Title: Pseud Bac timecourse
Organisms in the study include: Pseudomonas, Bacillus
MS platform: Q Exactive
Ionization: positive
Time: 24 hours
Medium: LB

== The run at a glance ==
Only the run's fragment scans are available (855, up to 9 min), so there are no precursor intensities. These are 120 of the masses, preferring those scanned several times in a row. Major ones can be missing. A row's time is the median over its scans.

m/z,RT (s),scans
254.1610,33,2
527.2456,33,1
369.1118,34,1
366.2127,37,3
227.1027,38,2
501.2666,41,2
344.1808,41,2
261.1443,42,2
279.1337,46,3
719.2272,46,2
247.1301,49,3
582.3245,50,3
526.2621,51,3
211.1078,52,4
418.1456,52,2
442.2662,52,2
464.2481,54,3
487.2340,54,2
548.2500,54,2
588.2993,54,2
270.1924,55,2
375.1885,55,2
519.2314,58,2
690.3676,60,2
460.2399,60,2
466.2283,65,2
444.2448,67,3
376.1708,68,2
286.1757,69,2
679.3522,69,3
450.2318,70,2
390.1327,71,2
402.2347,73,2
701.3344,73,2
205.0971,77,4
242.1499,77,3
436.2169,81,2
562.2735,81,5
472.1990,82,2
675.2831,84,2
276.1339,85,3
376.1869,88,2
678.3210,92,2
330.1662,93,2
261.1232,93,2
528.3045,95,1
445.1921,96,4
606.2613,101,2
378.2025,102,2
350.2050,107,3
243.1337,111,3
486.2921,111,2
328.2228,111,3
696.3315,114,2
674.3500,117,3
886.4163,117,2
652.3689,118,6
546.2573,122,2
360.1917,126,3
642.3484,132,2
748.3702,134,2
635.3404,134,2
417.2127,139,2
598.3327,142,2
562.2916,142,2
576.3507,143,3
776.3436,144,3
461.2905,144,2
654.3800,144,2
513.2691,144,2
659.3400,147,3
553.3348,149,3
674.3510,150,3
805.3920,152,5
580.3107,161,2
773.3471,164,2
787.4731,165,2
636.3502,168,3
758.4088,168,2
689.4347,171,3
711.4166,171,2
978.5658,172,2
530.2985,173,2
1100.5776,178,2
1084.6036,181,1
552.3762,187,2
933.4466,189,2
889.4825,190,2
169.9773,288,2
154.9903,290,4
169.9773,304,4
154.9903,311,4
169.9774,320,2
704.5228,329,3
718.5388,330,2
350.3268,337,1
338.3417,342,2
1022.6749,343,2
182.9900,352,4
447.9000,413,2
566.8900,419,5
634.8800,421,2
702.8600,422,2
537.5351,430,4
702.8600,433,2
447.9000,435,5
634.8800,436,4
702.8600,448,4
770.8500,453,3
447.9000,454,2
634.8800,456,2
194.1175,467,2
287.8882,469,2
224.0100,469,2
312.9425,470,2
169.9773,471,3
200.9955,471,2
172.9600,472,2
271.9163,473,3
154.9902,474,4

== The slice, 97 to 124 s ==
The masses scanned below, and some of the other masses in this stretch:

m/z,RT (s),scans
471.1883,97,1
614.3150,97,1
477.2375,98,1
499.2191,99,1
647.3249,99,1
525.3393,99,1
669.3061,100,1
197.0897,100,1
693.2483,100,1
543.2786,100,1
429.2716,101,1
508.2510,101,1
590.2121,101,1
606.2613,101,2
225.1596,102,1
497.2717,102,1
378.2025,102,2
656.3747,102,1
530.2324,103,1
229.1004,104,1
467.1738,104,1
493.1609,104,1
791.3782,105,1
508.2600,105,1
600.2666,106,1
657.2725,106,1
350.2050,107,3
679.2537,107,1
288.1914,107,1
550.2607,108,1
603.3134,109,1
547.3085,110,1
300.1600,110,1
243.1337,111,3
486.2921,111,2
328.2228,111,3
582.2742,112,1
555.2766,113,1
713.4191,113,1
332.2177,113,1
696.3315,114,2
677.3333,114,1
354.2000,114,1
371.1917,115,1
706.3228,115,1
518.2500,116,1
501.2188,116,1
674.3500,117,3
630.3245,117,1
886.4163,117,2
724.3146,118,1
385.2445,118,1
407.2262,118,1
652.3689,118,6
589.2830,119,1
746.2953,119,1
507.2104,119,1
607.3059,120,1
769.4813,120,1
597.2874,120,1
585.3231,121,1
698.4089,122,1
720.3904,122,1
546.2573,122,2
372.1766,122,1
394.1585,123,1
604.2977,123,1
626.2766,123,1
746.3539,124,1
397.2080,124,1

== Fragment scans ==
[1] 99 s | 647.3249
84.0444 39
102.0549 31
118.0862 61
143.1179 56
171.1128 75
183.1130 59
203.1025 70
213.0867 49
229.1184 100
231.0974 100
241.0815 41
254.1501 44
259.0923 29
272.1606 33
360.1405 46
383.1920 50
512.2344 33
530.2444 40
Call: Likely formula C27H46N6O12 ([M+H]+, ion C27H47N6O12+). Confidence 0.99. Likely class: Carboxylic acids and derivatives.
Peak formulas, by exact mass:
m/z 84.0444 C4H6NO+
m/z 102.0549 C4H8NO2+
m/z 118.0862 C5H12NO2+
m/z 143.1179 C7H15N2O+
m/z 171.1128 C8H15N2O2+
m/z 183.1130 C9H15N2O2+
m/z 203.1025 C8H15N2O4+
m/z 213.0867 C9H13N2O4+
m/z 229.1184 C10H17N2O4+
m/z 231.0974 C9H15N2O5+
m/z 241.0815 C10H13N2O5+
m/z 254.1501 C12H20N3O3+
m/z 259.0923 C10H15N2O6+
m/z 272.1606 C12H22N3O4+
m/z 360.1405 C14H22N3O8+
m/z 512.2344 C22H34N5O9+
m/z 530.2444 C22H36N5O10+

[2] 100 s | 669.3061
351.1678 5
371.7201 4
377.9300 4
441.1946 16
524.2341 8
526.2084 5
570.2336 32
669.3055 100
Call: Comes out with scan 1, and the two masses fit one molecule, C27H46N6O12, as [M+H]+ there and [M+Na]+ here. That would make the ion C27H46N6NaO12+.

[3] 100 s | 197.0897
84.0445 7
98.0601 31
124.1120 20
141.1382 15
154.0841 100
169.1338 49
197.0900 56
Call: Likely formula C7H14N2O3 ([M+Na]+, ion C7H14N2NaO3+). Confidence 0.96. Likely class: Carboxylic acids and derivatives.
Peak formulas, by exact mass:
m/z 84.0445 C4H6NO+
m/z 98.0601 C5H8NO+ (loss of C2H6NNaO2)
m/z 154.0841 C6H13NNaO2+ (loss of HNCO)
m/z 197.0900 precursor
Possible structures for C7H14N2O3 [M+Na]+ (probability):
0.19 CC(C)CC(NC(N)=O)C(=O)O
0.17 2-(carbamoylamino)-3-methylpentanoic acid, CCC(C)C(NC(N)=O)C(=O)O
0.64 other

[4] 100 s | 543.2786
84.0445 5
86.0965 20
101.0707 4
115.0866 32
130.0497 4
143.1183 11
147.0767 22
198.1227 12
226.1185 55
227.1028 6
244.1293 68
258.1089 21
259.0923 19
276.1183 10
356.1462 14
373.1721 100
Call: Likely formula C23H38N6O9 ([M+H]+, ion C23H39N6O9+). Confidence 0.97.
Peak formulas, by exact mass:
m/z 84.0445 C4H6NO+
m/z 86.0965 C5H12N+
m/z 101.0707 C4H9N2O+
m/z 115.0866 C5H11N2O+
m/z 130.0497 C5H8NO3+
m/z 143.1183 C7H15N2O+
m/z 147.0767 C5H11N2O3+
m/z 226.1185 C10H16N3O3+
m/z 227.1028 C10H15N2O4+
m/z 244.1293 C10H18N3O4+
m/z 258.1089 C10H16N3O5+
m/z 259.0923 C10H15N2O6+
m/z 276.1183 C10H18N3O6+
m/z 356.1462 C15H22N3O7+
m/z 373.1721 C15H25N4O7+
Possible structures for C23H38N6O9 [M+H]+ (probability):
0.12 CCC(C)C(NC(=O)CN)C(=O)N1CCCC1C(=O)NC(CCC(N)=O)C(=O)NC(CCC(=O)O)C(=O)O (in silico)
0.09 CC(C)CC(NC(=O)CN)C(=O)N1CCCC1C(=O)NC(CCC(N)=O)C(=O)NC(CCC(=O)O)C(=O)O (in silico)
0.79 other

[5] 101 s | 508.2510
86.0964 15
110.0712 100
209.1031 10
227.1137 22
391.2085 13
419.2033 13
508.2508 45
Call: Likely formula C22H33N7O7 ([M+H]+, ion C22H34N7O7+). Confidence 0.96. Likely class: Polypeptides.
Peak formulas, by exact mass:
m/z 86.0964 C5H12N+
m/z 110.0712 C5H8N3+
m/z 209.1031 C9H13N4O2+
m/z 227.1137 C9H15N4O3+
m/z 391.2085 C18H27N6O4+
m/z 419.2033 C19H27N6O5+ (loss of C3H7NO2)
m/z 508.2508 precursor
Possible structures for C22H33N7O7 [M+H]+ (probability):
0.21 CCC(C)C(NC(=O)CNC(=O)C1CCC(=O)N1)C(=O)NC(Cc1cnc[nH]1)C(=O)NC(C)C(=O)O (in silico)
0.79 other

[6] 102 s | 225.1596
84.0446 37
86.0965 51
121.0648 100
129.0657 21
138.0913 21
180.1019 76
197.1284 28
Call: The ion is C12H21N2O2+. Confidence 1.00.
Peak formulas, by exact mass:
m/z 84.0446 C4H6NO+
m/z 86.0965 C5H12N+
m/z 121.0648 C8H9O+
m/z 129.0657 C5H9N2O2+ (loss of C7H12)
m/z 138.0913 C8H12NO+ (loss of C4H9NO)
m/z 180.1019 C10H14NO2+ (loss of C2H7N)
m/z 197.1284 C10H17N2O2+ (loss of C2H4)

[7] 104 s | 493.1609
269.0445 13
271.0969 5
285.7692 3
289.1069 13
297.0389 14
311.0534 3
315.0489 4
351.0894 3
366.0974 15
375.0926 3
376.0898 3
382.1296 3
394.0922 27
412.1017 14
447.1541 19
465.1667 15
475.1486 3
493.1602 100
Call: Formula only (level 4): ion C26H25N2O8+; adduct uncertain.
Peak formulas, by exact mass:
m/z 269.0445 C15H9O5+
m/z 271.0969 C16H15O4+
m/z 289.1069 C16H17O5+
m/z 297.0389 C16H9O6+
m/z 315.0489 C16H11O7+
m/z 351.0894 C23H13NO3+•
m/z 366.0974 C20H16NO6+
m/z 376.0898 C17H16N2O8+•
m/z 382.1296 C21H20NO6+
m/z 394.0922 C21H16NO7+ (loss of C5H9NO)
m/z 412.1017 C21H18NO8+ (loss of C5H7N)
m/z 447.1541 C25H23N2O6+ (loss of CH2O2)
m/z 465.1667 C25H25N2O7+ (loss of CO)
m/z 475.1486 C26H23N2O7+ (loss of H2O)
m/z 493.1602 precursor

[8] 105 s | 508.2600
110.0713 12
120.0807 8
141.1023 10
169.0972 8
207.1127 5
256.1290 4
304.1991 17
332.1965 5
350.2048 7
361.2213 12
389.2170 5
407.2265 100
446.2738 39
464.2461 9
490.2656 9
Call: Low-mass fragments fit 169.0972 C8H13N2O2+, 141.1023 C7H13N2O+, 120.0807 C8H10N+, 110.0713 C5H8N3+.

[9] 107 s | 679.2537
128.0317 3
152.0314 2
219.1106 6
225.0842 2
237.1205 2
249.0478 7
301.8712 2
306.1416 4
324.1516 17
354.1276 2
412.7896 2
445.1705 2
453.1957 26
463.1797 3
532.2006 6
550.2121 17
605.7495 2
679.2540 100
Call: Likely formula C27H40N6O13 ([M+Na]+, ion C27H40N6NaO13+). Confidence 0.95.
Peak formulas, by exact mass:
m/z 128.0317 C3H7NNaO3+
m/z 152.0314 C5H7NNaO3+
m/z 219.1106 C10H16N2NaO2+
m/z 225.0842 C8H14N2NaO4+
m/z 237.1205 C10H18N2NaO3+
m/z 249.0478 C9H10N2NaO5+
m/z 324.1516 C10H22N5O7+
m/z 550.2121 C22H33N5NaO10+
m/z 679.2540 precursor

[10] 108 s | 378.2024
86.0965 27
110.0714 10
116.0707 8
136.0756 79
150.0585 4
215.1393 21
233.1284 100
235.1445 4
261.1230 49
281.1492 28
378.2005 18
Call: Likely formula C19H27N3O5 ([M+H]+, ion C19H28N3O5+). Confidence 1.00.
Peak formulas, by exact mass:
m/z 86.0965 C5H12N+
m/z 110.0714 C5H8N3+
m/z 116.0707 C5H10NO2+
m/z 136.0756 C8H10NO+
m/z 215.1393 C10H19N2O3+
m/z 233.1284 C13H17N2O2+
m/z 235.1445 C13H19N2O2+
m/z 261.1230 C14H17N2O3+
m/z 281.1492 C14H21N2O4+ (loss of C5H7NO)
m/z 378.2005 precursor
Possible structures for C19H27N3O5 [M+H]+ (probability):
0.48 Pro-Tyr-Val, CC(C)C(NC(=O)C(Cc1ccc(O)cc1)NC(=O)C1CCCN1)C(=O)O
0.52 other

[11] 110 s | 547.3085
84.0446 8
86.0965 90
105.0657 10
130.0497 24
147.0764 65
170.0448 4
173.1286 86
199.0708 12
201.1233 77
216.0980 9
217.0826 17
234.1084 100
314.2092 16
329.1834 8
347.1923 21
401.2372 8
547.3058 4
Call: Likely formula C23H42N6O9 ([M+H]+, ion C23H43N6O9+). Confidence 0.99.
Peak formulas, by exact mass:
m/z 84.0446 C4H6NO+
m/z 86.0965 C5H12N+
m/z 105.0657 C3H9N2O2+
m/z 130.0497 C5H8NO3+
m/z 147.0764 C5H11N2O3+
m/z 170.0448 C7H8NO4+
m/z 173.1286 C8H17N2O2+
m/z 199.0708 C8H11N2O4+
m/z 201.1233 C9H17N2O3+
m/z 216.0980 C8H14N3O4+
m/z 234.1084 C8H16N3O5+
m/z 347.1923 C14H27N4O6+
m/z 547.3058 precursor

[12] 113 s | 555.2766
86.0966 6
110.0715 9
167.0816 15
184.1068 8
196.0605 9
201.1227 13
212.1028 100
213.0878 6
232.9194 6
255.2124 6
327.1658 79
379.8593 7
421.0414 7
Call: Likely formula C24H38N6O9 ([M+H]+, ion C24H39N6O9+). Confidence 0.96. Likely class: Polypeptides.
Peak formulas, by exact mass:
m/z 86.0966 C5H12N+
m/z 110.0715 C5H8N3+
m/z 167.0816 C8H11N2O2+
m/z 196.0605 C9H10NO4+
m/z 201.1227 C9H17N2O3+
m/z 212.1028 C9H14N3O3+
Possible structures for C24H38N6O9 [M+H]+ (probability):
0.07 CCC(C)C(NC(=O)C(N)CC(=O)O)C(=O)N1CCCC1C(=O)NC(CC(N)=O)C(=O)N1CCCC1C(=O)O (in silico)
0.03 CC(C)CC(NC(=O)C(N)CC(=O)O)C(=O)N1CCCC1C(=O)NC(CC(N)=O)C(=O)N1CCCC1C(=O)O (in silico)
0.90 other

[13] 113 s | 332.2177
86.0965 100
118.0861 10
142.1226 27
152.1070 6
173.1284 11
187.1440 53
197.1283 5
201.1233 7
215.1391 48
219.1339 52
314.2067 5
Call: [M+H]+ of C15H29N3O5; a weak lead is Ile-Thr-Val, CCC(C)C(N)C(=O)NC(C(=O)NC(C(=O)O)C(C)C)C(C)O or something close to it. Confidence 0.52. Likely class: Polypeptides.
Peak formulas, by exact mass:
m/z 86.0965 C5H12N+
m/z 118.0861 C5H12NO2+
m/z 142.1226 C8H16NO+
m/z 152.1070 C9H14NO+
m/z 173.1284 C8H17N2O2+
m/z 187.1440 C9H19N2O2+
m/z 197.1283 C10H17N2O2+
m/z 201.1233 C9H17N2O3+
m/z 215.1391 C10H19N2O3+
m/z 219.1339 C9H19N2O4+
m/z 314.2067 C15H28N3O4+ (loss of H2O)
Possible structures for C15H29N3O5 [M+H]+ (probability):
0.41 Ile-Thr-Val, CCC(C)C(N)C(=O)NC(C(=O)NC(C(=O)O)C(C)C)C(C)O
0.07 Leu-Thr-Val, CC(C)CC(N)C(=O)NC(C(=O)NC(C(=O)O)C(C)C)C(C)O
0.52 other

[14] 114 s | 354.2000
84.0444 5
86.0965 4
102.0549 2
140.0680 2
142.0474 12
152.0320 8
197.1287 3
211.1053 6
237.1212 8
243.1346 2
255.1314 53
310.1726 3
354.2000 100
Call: Comes out with scan 13, and the two masses fit one molecule, C15H29N3O5, as [M+H]+ there and [M+Na]+ here. The ion is then C15H29N3NaO5+.
Peak formulas, by exact mass:
m/z 84.0444 C4H6NO+
m/z 86.0965 C5H12N+
m/z 102.0549 C4H8NO2+
m/z 140.0680 C5H11NNaO2+
m/z 142.0474 C4H9NNaO3+
m/z 152.0320 C5H7NNaO3+
m/z 197.1287 C10H17N2O2+
m/z 211.1053 C8H16N2NaO3+
m/z 237.1212 C10H18N2NaO3+
m/z 255.1314 C10H20N2NaO4+ (loss of C5H9NO)
m/z 310.1726 C13H25N3NaO4+ (loss of C2H4O)
m/z 354.2000 precursor

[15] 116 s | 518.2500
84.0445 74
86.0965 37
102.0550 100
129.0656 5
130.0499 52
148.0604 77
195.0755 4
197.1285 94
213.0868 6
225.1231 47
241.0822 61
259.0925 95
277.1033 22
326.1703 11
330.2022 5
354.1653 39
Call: Candidate ion formulas, none certain: C26H36N3O8+ 0.50. Under C26H36N3O8+: assigned ions: 354.1653 C16H24N3O6+, 330.2022 C15H28N3O5+, 326.1703 C15H24N3O5+, 277.1033 C10H17N2O7+, 259.0925 C10H15N2O6+, 241.0822 C10H13N2O5+, 225.1231 C11H17N2O3+, 213.0868 C9H13N2O4+, 197.1285 C10H17N2O2+, 195.0755 C9H11N2O3+, 148.0604 C5H10NO4+, 130.0499 C5H8NO3+, 129.0656 C5H9N2O2+, 102.0550 C4H8NO2+, 86.0965 C5H12N+, 84.0445 C4H6NO+.

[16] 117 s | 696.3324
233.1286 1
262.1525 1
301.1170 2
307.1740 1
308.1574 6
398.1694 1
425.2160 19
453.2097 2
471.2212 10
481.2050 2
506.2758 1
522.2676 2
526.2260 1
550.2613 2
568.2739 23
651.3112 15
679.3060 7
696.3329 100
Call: Likely formula C32H47N7O9 ([M+Na]+, ion C32H47N7NaO9+). Confidence 1.00.
Peak formulas, by exact mass:
m/z 233.1286 C13H17N2O2+
m/z 262.1525 C12H21N3NaO2+
m/z 651.3112 C31H44N6NaO8+ (loss of CH3NO)
m/z 679.3060 C32H44N6NaO9+ (loss of NH3)
m/z 696.3329 precursor
Possible structures for C32H47N7O9 [M+Na]+ (probability):
0.43 CC(N)C(=O)NC(C(=O)N1CCCC1C(=O)NC(Cc1ccc(O)cc1)C(=O)N1CCCC1C(=O)NC(CCC(N)=O)C(=O)O)C(C)C
0.05 CC(=O)NCCCCC(N)C(=O)N1CCCC1C(=O)NC(Cc1ccc(O)cc1)C(=O)N1CCCC1C(=O)NC(CCC(N)=O)C(=O)O (in silico)
0.52 other

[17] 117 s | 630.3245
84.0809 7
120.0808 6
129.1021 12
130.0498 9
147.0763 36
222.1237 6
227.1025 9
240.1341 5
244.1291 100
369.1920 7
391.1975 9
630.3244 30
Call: Likely formula C30H43N7O8 ([M+H]+, ion C30H44N7O8+). Confidence 0.98. Likely class: Polypeptides.
Peak formulas, by exact mass:
m/z 84.0809 C5H10N+
m/z 120.0808 C8H10N+
m/z 129.1021 C6H13N2O+
m/z 130.0498 C5H8NO3+
m/z 147.0763 C5H11N2O3+
m/z 222.1237 C11H16N3O2+
m/z 227.1025 C10H15N2O4+
m/z 240.1341 C11H18N3O3+
m/z 244.1291 C10H18N3O4+
m/z 391.1975 C19H27N4O5+
m/z 630.3244 precursor
Possible structures for C30H43N7O8 [M+H]+ (probability):
0.23 NCCCCC(NC(=O)C1CCC(=O)N1)C(=O)NC(Cc1ccccc1)C(=O)N1CCCC1C(=O)NC(CCC(N)=O)C(=O)O (in silico)
0.77 other

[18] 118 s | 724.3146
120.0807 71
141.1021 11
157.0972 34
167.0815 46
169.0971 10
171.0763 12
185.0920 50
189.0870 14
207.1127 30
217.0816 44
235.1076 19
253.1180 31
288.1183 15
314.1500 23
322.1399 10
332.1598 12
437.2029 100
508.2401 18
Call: Likely formula C31H45N7O13 ([M+H]+, ion C31H46N7O13+). Confidence 0.92.
Peak formulas, by exact mass:
m/z 120.0807 C8H10N+
m/z 141.1021 C7H13N2O+
m/z 157.0972 C7H13N2O2+
m/z 167.0815 C8H11N2O2+
m/z 169.0971 C8H13N2O2+
m/z 171.0763 C7H11N2O3+
m/z 185.0920 C8H13N2O3+
m/z 189.0870 C7H13N2O4+
m/z 207.1127 C11H15N2O2+
m/z 217.0816 C8H13N2O5+
m/z 235.1076 C12H15N2O3+
m/z 253.1180 C12H17N2O4+
m/z 288.1183 C11H18N3O6+
m/z 314.1500 C17H20N3O3+
m/z 322.1399 C15H20N3O5+
m/z 332.1598 C17H22N3O4+

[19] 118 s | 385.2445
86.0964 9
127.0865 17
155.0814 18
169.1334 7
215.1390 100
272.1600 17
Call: The ion is C18H33N4O5+. Confidence 1.00. Likely class: Polypeptides.
Peak formulas, by exact mass:
m/z 86.0964 C5H12N+
m/z 127.0865 C6H11N2O+
m/z 155.0814 C7H11N2O2+
m/z 169.1334 C9H17N2O+
m/z 215.1390 C10H19N2O3+
m/z 272.1600 C12H22N3O4+

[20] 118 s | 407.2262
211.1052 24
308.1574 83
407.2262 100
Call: Likely formula C18H32N4O5 ([M+Na]+, ion C18H32N4NaO5+). Confidence 1.00. Likely class: Polypeptides.
Peak formulas, by exact mass:
m/z 211.1052 C8H16N2NaO3+
m/z 308.1574 C13H23N3NaO4+ (loss of C5H9NO)
m/z 407.2262 precursor
Possible structures for C18H32N4O5 [M+Na]+ (probability):
0.12 CCC(C)C(N)C(=O)NCC(=O)N1CCCC1C(=O)NC(C(=O)O)C(C)C (in silico)
0.12 CC(C)CC(N)C(=O)NCC(=O)N1CCCC1C(=O)NC(C(=O)O)C(C)C (in silico)
0.76 other

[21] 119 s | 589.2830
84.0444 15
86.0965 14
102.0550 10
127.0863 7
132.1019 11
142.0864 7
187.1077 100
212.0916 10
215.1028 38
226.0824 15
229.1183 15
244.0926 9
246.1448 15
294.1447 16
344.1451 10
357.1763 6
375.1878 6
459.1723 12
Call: Likely formula C24H40N6O11 ([M+H]+, ion C24H41N6O11+). Confidence 0.98.
Peak formulas, by exact mass:
m/z 84.0444 C4H6NO+
m/z 86.0965 C5H12N+
m/z 102.0550 C4H8NO2+
m/z 127.0863 C6H11N2O+
m/z 132.1019 C6H14NO2+
m/z 142.0864 C7H12NO2+
m/z 187.1077 C8H15N2O3+
m/z 212.0916 C10H14NO4+
m/z 215.1028 C9H15N2O4+
m/z 226.0824 C9H12N3O4+
m/z 229.1183 C10H17N2O4+
m/z 244.0926 C9H14N3O5+
m/z 246.1448 C10H20N3O4+
m/z 294.1447 C14H20N3O4+
m/z 344.1451 C14H22N3O7+
m/z 375.1878 C15H27N4O7+
m/z 459.1723 C18H27N4O10+
Possible structures for C24H40N6O11 [M+H]+ (probability):
0.07 CC(C)CC(NC(=O)C(CC(N)=O)NC(=O)C(CCC(=O)O)NC(=O)C(NC(=O)C(N)CC(=O)O)C(C)C)C(=O)O (in silico)
0.04 CCC(C)C(NC(=O)C(CC(N)=O)NC(=O)C(CCC(=O)O)NC(=O)C(NC(=O)C(N)CC(=O)O)C(C)C)C(=O)O (in silico)
0.89 other

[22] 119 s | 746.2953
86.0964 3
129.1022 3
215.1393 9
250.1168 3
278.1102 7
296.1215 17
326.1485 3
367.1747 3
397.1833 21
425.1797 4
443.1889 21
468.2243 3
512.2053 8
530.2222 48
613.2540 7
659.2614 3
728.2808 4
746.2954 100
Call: Appears at about the same time as scan 18, and together they fit one molecule, C31H45N7O13, as [M+H]+ there and [M+Na]+ here. So this ion is probably C31H45N7NaO13+.
Peak formulas, by exact mass:
m/z 86.0964 C5H12N+
m/z 129.1022 C6H13N2O+
m/z 215.1393 C10H19N2O3+
m/z 250.1168 C10H17N3NaO3+
m/z 296.1215 C11H19N3NaO5+
m/z 746.2954 precursor

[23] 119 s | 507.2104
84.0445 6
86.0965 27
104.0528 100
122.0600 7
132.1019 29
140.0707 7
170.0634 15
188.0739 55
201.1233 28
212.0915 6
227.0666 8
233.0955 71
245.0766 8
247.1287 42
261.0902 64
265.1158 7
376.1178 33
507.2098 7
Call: Likely formula C20H34N4O9S ([M+H]+, ion C20H35N4O9S+). Confidence 0.99. Likely class: Polypeptides.
Peak formulas, by exact mass:
m/z 84.0445 C4H6NO+
m/z 86.0965 C5H12N+
m/z 104.0528 C4H10NS+
m/z 122.0600 C7H8NO+
m/z 132.1019 C6H14NO2+
m/z 140.0707 C7H10NO2+
m/z 170.0634 C8H12NOS+
m/z 188.0739 C8H14NO2S+
m/z 201.1233 C9H17N2O3+
m/z 212.0915 C10H14NO4+
m/z 227.0666 C9H11N2O5+
m/z 245.0766 C9H13N2O6+
m/z 247.1287 C10H19N2O5+
m/z 376.1178 C14H22N3O7S+
m/z 507.2098 precursor
Possible structures for C20H34N4O9S [M+H]+ (probability):
0.07 CSCCC(N)C(=O)NC(CCC(=O)O)C(=O)NC(CC(=O)O)C(=O)NC(CC(C)C)C(=O)O (in silico)
0.05 CCC(C)C(NC(=O)C(CC(=O)O)NC(=O)C(CCC(=O)O)NC(=O)C(N)CCSC)C(=O)O (in silico)
0.88 other

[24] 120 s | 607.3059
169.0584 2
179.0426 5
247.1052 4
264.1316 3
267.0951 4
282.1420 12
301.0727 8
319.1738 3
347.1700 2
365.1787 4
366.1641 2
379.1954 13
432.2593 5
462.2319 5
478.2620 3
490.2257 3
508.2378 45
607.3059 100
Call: Likely formula C26H44N6O9 ([M+Na]+, ion C26H44N6NaO9+). Confidence 0.99.
Peak formulas, by exact mass:
m/z 169.0584 C5H10N2NaO3+
m/z 179.0426 C6H8N2NaO3+
m/z 247.1052 C11H16N2NaO3+
m/z 264.1316 C11H19N3NaO3+
m/z 267.0951 C10H16N2NaO5+
m/z 282.1420 C11H21N3NaO4+
m/z 366.1641 C15H25N3NaO6+
m/z 462.2319 C20H33N5NaO6+
m/z 478.2620 C21H37N5NaO6+
m/z 490.2257 C21H33N5NaO7+
m/z 508.2378 C21H35N5NaO8+ (loss of C5H9NO)
m/z 607.3059 precursor

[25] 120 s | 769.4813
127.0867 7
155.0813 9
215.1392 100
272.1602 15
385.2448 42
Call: Comes out with scan 20, and together they fit one molecule, C18H32N4O5, as [M+Na]+ there and [2M+H]+ here. That would make the ion C36H65N8O10+.
Peak formulas, by exact mass:
m/z 127.0867 C6H11N2O+
m/z 155.0813 C7H11N2O2+
m/z 215.1392 C10H19N2O3+
m/z 272.1602 C12H22N3O4+
Possible structures for C18H32N4O5 [2M+H]+ (probability):
0.11 CC(C)CC(N)C(=O)NCC(=O)N1CCCC1C(=O)NC(C(=O)O)C(C)C (in silico)
0.09 CCC(C)C(N)C(=O)NCC(=O)N1CCCC1C(=O)NC(C(=O)O)C(C)C (in silico)
0.80 other

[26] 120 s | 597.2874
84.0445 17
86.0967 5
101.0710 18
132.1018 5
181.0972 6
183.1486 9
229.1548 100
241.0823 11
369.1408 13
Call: Likely formula C26H40N6O10 ([M+H]+, ion C26H41N6O10+). Confidence 0.96.
Peak formulas, by exact mass:
m/z 84.0445 C4H6NO+
m/z 86.0967 C5H12N+
m/z 101.0710 C4H9N2O+
m/z 132.1018 C6H14NO2+
m/z 181.0972 C9H13N2O2+
m/z 183.1486 C10H19N2O+
m/z 229.1548 C11H21N2O3+
m/z 369.1408 C15H21N4O7+
Possible structures for C26H40N6O10 [M+H]+ (probability):
0.11 CCC(C)C(NC(=O)C1CCCN1C(=O)C(CCC(N)=O)NC(=O)C(CCC(=O)O)NC(=O)C1CCC(=O)N1)C(=O)O (in silico)
0.03 CC(C)CC(NC(=O)C1CCCN1C(=O)C(CCC(N)=O)NC(=O)C(CCC(=O)O)NC(=O)C1CCC(=O)N1)C(=O)O (in silico)
0.86 other

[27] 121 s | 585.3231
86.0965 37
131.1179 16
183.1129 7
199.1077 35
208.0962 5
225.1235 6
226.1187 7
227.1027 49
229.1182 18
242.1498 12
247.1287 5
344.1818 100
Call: Elutes with scan 24, and the two masses fit one molecule, C26H44N6O9, as [M+Na]+ there and [M+H]+ here. That would make the ion C26H45N6O9+.
Peak formulas, by exact mass:
m/z 86.0965 C5H12N+
m/z 131.1179 C6H15N2O+
m/z 183.1129 C9H15N2O2+
m/z 199.1077 C9H15N2O3+
m/z 208.0962 C11H14NO3+
m/z 225.1235 C11H17N2O3+
m/z 226.1187 C10H16N3O3+
m/z 227.1027 C10H15N2O4+
m/z 229.1182 C10H17N2O4+
m/z 242.1498 C11H20N3O3+
m/z 247.1287 C10H19N2O5+
m/z 344.1818 C15H26N3O6+
Possible structures for C26H44N6O9 [M+H]+ (probability):
0.11 CC(C)CC(N)C(=O)NC(CCC(N)=O)C(=O)N1CCCC1C(=O)NC(CCC(=O)O)C(=O)NC(C(=O)O)C(C)C (in silico)
0.07 CCC(C)C(N)C(=O)NC(CCC(N)=O)C(=O)N1CCCC1C(=O)NC(CCC(=O)O)C(=O)NC(C(=O)O)C(C)C (in silico)
0.82 other

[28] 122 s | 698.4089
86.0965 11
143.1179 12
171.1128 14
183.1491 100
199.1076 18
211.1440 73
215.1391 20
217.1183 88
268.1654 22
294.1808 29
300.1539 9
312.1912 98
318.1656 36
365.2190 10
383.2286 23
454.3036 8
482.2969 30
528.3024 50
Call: Likely formula C32H55N7O10 ([M+H]+, ion C32H56N7O10+). Confidence 0.97. Likely class: Polypeptides.
Peak formulas, by exact mass:
m/z 86.0965 C5H12N+
m/z 143.1179 C7H15N2O+
m/z 171.1128 C8H15N2O2+
m/z 183.1491 C10H19N2O+
m/z 199.1076 C9H15N2O3+
m/z 211.1440 C11H19N2O2+
m/z 215.1391 C10H19N2O3+
m/z 217.1183 C9H17N2O4+
m/z 268.1654 C13H22N3O3+
m/z 294.1808 C15H24N3O3+
m/z 312.1912 C15H26N3O4+
m/z 318.1656 C13H24N3O6+
m/z 365.2190 C18H29N4O4+
m/z 528.3024 C24H42N5O8+

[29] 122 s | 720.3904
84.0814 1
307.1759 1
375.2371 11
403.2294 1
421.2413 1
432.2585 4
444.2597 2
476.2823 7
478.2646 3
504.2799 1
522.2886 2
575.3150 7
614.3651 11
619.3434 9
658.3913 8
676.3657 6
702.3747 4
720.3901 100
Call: Comes out with scan 28, and together they fit one molecule, C32H55N7O10, as [M+H]+ there and [M+Na]+ here. So this ion is probably C32H55N7NaO10+.
Peak formulas, by exact mass:
m/z 84.0814 C5H10N+
m/z 575.3150 C26H44N6NaO7+
m/z 658.3913 C31H53N7NaO7+ (loss of CH2O3)
m/z 720.3901 precursor

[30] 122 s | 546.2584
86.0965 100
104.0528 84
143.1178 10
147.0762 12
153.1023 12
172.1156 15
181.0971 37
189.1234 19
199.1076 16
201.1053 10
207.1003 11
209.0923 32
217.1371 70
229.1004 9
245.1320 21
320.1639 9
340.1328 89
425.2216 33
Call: Likely formula C23H39N5O8S ([M+H]+, ion C23H40N5O8S+). Confidence 0.99. Likely class: Polypeptides.
Peak formulas, by exact mass:
m/z 86.0965 C5H12N+
m/z 104.0528 C4H10NS+
m/z 143.1178 C7H15N2O+
m/z 147.0762 C5H11N2O3+
m/z 153.1023 C8H13N2O+
m/z 172.1156 C9H18NS+
m/z 181.0971 C9H13N2O2+
m/z 189.1234 C8H17N2O3+
m/z 199.1076 C9H15N2O3+
m/z 201.1053 C9H17N2OS+
m/z 207.1003 C10H13N3O2+•
m/z 209.0923 C10H13N2O3+
m/z 217.1371 C10H21N2OS+
m/z 340.1328 C15H22N3O4S+
Possible structures for C23H39N5O8S [M+H]+ (probability):
0.12 CSCCC(NC(=O)C1CCCN1C(=O)C(N)CCC(=O)O)C(=O)NC(CC(C)C)C(=O)NCC(=O)O (in silico)
0.04 CCC(C)C(NC(=O)C(CCSC)NC(=O)C1CCCN1C(=O)C(N)CCC(=O)O)C(=O)NCC(=O)O (in silico)
0.84 other

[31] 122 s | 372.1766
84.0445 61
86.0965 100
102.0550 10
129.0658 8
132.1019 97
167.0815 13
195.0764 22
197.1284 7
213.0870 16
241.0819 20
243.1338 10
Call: The ion is C16H26N3O7+. Confidence 1.00. Likely class: Carboxylic acids and derivatives.
Peak formulas, by exact mass:
m/z 84.0445 C4H6NO+
m/z 86.0965 C5H12N+
m/z 102.0550 C4H8NO2+
m/z 129.0658 C5H9N2O2+
m/z 132.1019 C6H14NO2+
m/z 167.0815 C8H11N2O2+
m/z 195.0764 C9H11N2O3+
m/z 197.1284 C10H17N2O2+
m/z 213.0870 C9H13N2O4+
m/z 241.0819 C10H13N2O5+
m/z 243.1338 C11H19N2O4+
Possible structures for C16H27N3O8 [M+H-H2O]+ (probability):
0.10 Glu-Glu-Leu, CC(C)CC(NC(=O)C(CCC(=O)O)NC(=O)C(N)CCC(=O)O)C(=O)O
0.04 Glu-Glu-Ile, CCC(C)C(NC(=O)C(CCC(=O)O)NC(=O)C(N)CCC(=O)O)C(=O)O
0.86 other

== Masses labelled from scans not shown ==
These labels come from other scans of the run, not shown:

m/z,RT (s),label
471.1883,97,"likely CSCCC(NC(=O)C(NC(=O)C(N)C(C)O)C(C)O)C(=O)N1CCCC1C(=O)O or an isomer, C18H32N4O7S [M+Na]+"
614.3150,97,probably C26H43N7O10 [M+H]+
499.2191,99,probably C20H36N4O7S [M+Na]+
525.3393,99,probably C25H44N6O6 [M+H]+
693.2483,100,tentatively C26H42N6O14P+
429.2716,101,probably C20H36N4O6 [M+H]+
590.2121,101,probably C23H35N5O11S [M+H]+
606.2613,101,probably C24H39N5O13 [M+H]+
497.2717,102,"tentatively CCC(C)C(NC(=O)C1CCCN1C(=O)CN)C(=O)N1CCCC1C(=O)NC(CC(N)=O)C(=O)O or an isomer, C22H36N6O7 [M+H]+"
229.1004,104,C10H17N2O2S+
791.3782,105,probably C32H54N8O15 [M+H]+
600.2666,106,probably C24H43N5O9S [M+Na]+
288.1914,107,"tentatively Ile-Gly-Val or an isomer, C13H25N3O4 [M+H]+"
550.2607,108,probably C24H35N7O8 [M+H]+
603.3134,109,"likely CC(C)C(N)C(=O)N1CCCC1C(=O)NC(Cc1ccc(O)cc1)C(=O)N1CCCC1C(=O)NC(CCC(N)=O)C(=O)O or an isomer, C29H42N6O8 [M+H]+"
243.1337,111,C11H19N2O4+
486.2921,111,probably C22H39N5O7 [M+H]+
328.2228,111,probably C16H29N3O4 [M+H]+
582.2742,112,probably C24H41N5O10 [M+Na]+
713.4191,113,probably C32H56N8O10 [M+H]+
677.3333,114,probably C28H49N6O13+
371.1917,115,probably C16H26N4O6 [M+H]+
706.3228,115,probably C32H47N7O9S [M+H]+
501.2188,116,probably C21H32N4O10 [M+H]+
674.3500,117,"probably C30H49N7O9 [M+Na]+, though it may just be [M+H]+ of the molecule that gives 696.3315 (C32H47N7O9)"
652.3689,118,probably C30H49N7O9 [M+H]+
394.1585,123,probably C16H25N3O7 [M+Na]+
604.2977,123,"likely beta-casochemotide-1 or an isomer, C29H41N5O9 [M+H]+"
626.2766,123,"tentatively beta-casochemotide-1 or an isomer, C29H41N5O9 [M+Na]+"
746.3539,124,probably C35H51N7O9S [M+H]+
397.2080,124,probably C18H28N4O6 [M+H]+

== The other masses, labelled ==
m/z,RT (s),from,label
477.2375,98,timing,probably [M+H]+ of the molecule that gives 499.2191 (C20H36N4O7S)
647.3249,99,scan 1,probably C27H46N6O12 [M+H]+
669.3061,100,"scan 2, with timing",probably [M+Na]+ of the molecule that gives 647.3249 (C27H46N6O12)
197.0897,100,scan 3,probably C7H14N2O3 [M+Na]+
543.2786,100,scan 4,probably C23H38N6O9 [M+H]+
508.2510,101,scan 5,probably C22H33N7O7 [M+H]+
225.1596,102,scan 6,C12H21N2O2+
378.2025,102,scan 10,probably C19H27N3O5 [M+H]+
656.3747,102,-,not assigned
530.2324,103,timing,probably [M+Na]+ of the molecule that gives 508.2510 (C22H33N7O7)
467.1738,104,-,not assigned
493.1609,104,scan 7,C26H25N2O8+
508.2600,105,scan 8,not assigned
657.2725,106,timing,probably [M+H]+ of the molecule that gives 679.2537 (C27H40N6O13)
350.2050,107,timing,probably [M+Na]+ of the molecule that gives 328.2228 (C16H29N3O4)
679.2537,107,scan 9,probably C27H40N6O13 [M+Na]+
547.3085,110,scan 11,probably C23H42N6O9 [M+H]+
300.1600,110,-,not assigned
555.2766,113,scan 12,probably C24H38N6O9 [M+H]+
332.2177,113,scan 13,"tentatively Ile-Thr-Val or an isomer, C15H29N3O5 [M+H]+"
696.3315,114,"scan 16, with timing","probably C32H47N7O9 [M+Na]+, though it may just be [M+2Na-H]+ of the molecule that gives 652.3689 (C30H49N7O9)"
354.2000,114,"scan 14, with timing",probably [M+Na]+ of the molecule that gives 332.2177 (tentatively Ile-Thr-Val or an isomer)
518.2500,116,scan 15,not assigned
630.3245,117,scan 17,probably C30H43N7O8 [M+H]+
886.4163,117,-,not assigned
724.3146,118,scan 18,probably C31H45N7O13 [M+H]+
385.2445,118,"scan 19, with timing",probably [M+H]+ of the molecule that gives 407.2262 (C18H32N4O5)
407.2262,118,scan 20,probably C18H32N4O5 [M+Na]+
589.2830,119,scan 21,probably C24H40N6O11 [M+H]+
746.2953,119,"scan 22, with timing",probably [M+Na]+ of the molecule that gives 724.3146 (C31H45N7O13)
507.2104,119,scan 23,probably C20H34N4O9S [M+H]+
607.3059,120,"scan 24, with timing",probably [M+Na]+ of the molecule that gives 585.3231 (C26H44N6O9)
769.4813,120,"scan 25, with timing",probably [2M+H]+ of the molecule that gives 407.2262 (C18H32N4O5)
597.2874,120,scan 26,probably C26H40N6O10 [M+H]+
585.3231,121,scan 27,probably C26H44N6O9 [M+H]+
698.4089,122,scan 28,probably C32H55N7O10 [M+H]+
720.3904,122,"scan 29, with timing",probably [M+Na]+ of the molecule that gives 698.4089 (C32H55N7O10)
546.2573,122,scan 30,probably C23H39N5O8S [M+H]+
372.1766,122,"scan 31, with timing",probably [M+H]+ of the molecule that gives 394.1585 (C16H25N3O7)

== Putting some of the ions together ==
- At 99 s, 2 masses probably come from one molecule, C20H36N4O7S: 499.2191 [M+Na]+ and 477.2375 [M+H]+.
- At 99 s, 2 masses probably come from one molecule, C27H46N6O12: 647.3249 [M+H]+ and 669.3061 [M+Na]+.
- At 101 s, 2 masses probably come from one molecule, C22H33N7O7: 508.2510 [M+H]+ and 530.2324 [M+Na]+.
- At 107 s, 2 masses probably come from one molecule, C27H40N6O13: 679.2537 [M+Na]+ and 657.2725 [M+H]+.
- At 111 s, 2 masses probably come from one molecule, C16H29N3O4: 328.2228 [M+H]+ and 350.2050 [M+Na]+.
- At 113 s, 2 masses probably come from one molecule, tentatively Ile-Thr-Val or an isomer (C15H29N3O5): 332.2177 [M+H]+ and 354.2000 [M+Na]+.
- At 118 s, 2 masses probably come from one molecule, C31H45N7O13: 724.3146 [M+H]+ and 746.2953 [M+Na]+.
- At 118 s, 3 masses probably come from one molecule, C18H32N4O5: 407.2262 [M+Na]+, 385.2445 [M+H]+ and 769.4813 [2M+H]+.
- At 121 s, 2 masses probably come from one molecule, C26H44N6O9: 585.3231 [M+H]+ and 607.3059 [M+Na]+.
- At 122 s, 2 masses probably come from one molecule, C32H55N7O10: 698.4089 [M+H]+ and 720.3904 [M+Na]+.
- At 123 s, 2 masses probably come from one molecule, C16H25N3O7: 394.1585 [M+Na]+ and 372.1766 [M+H]+.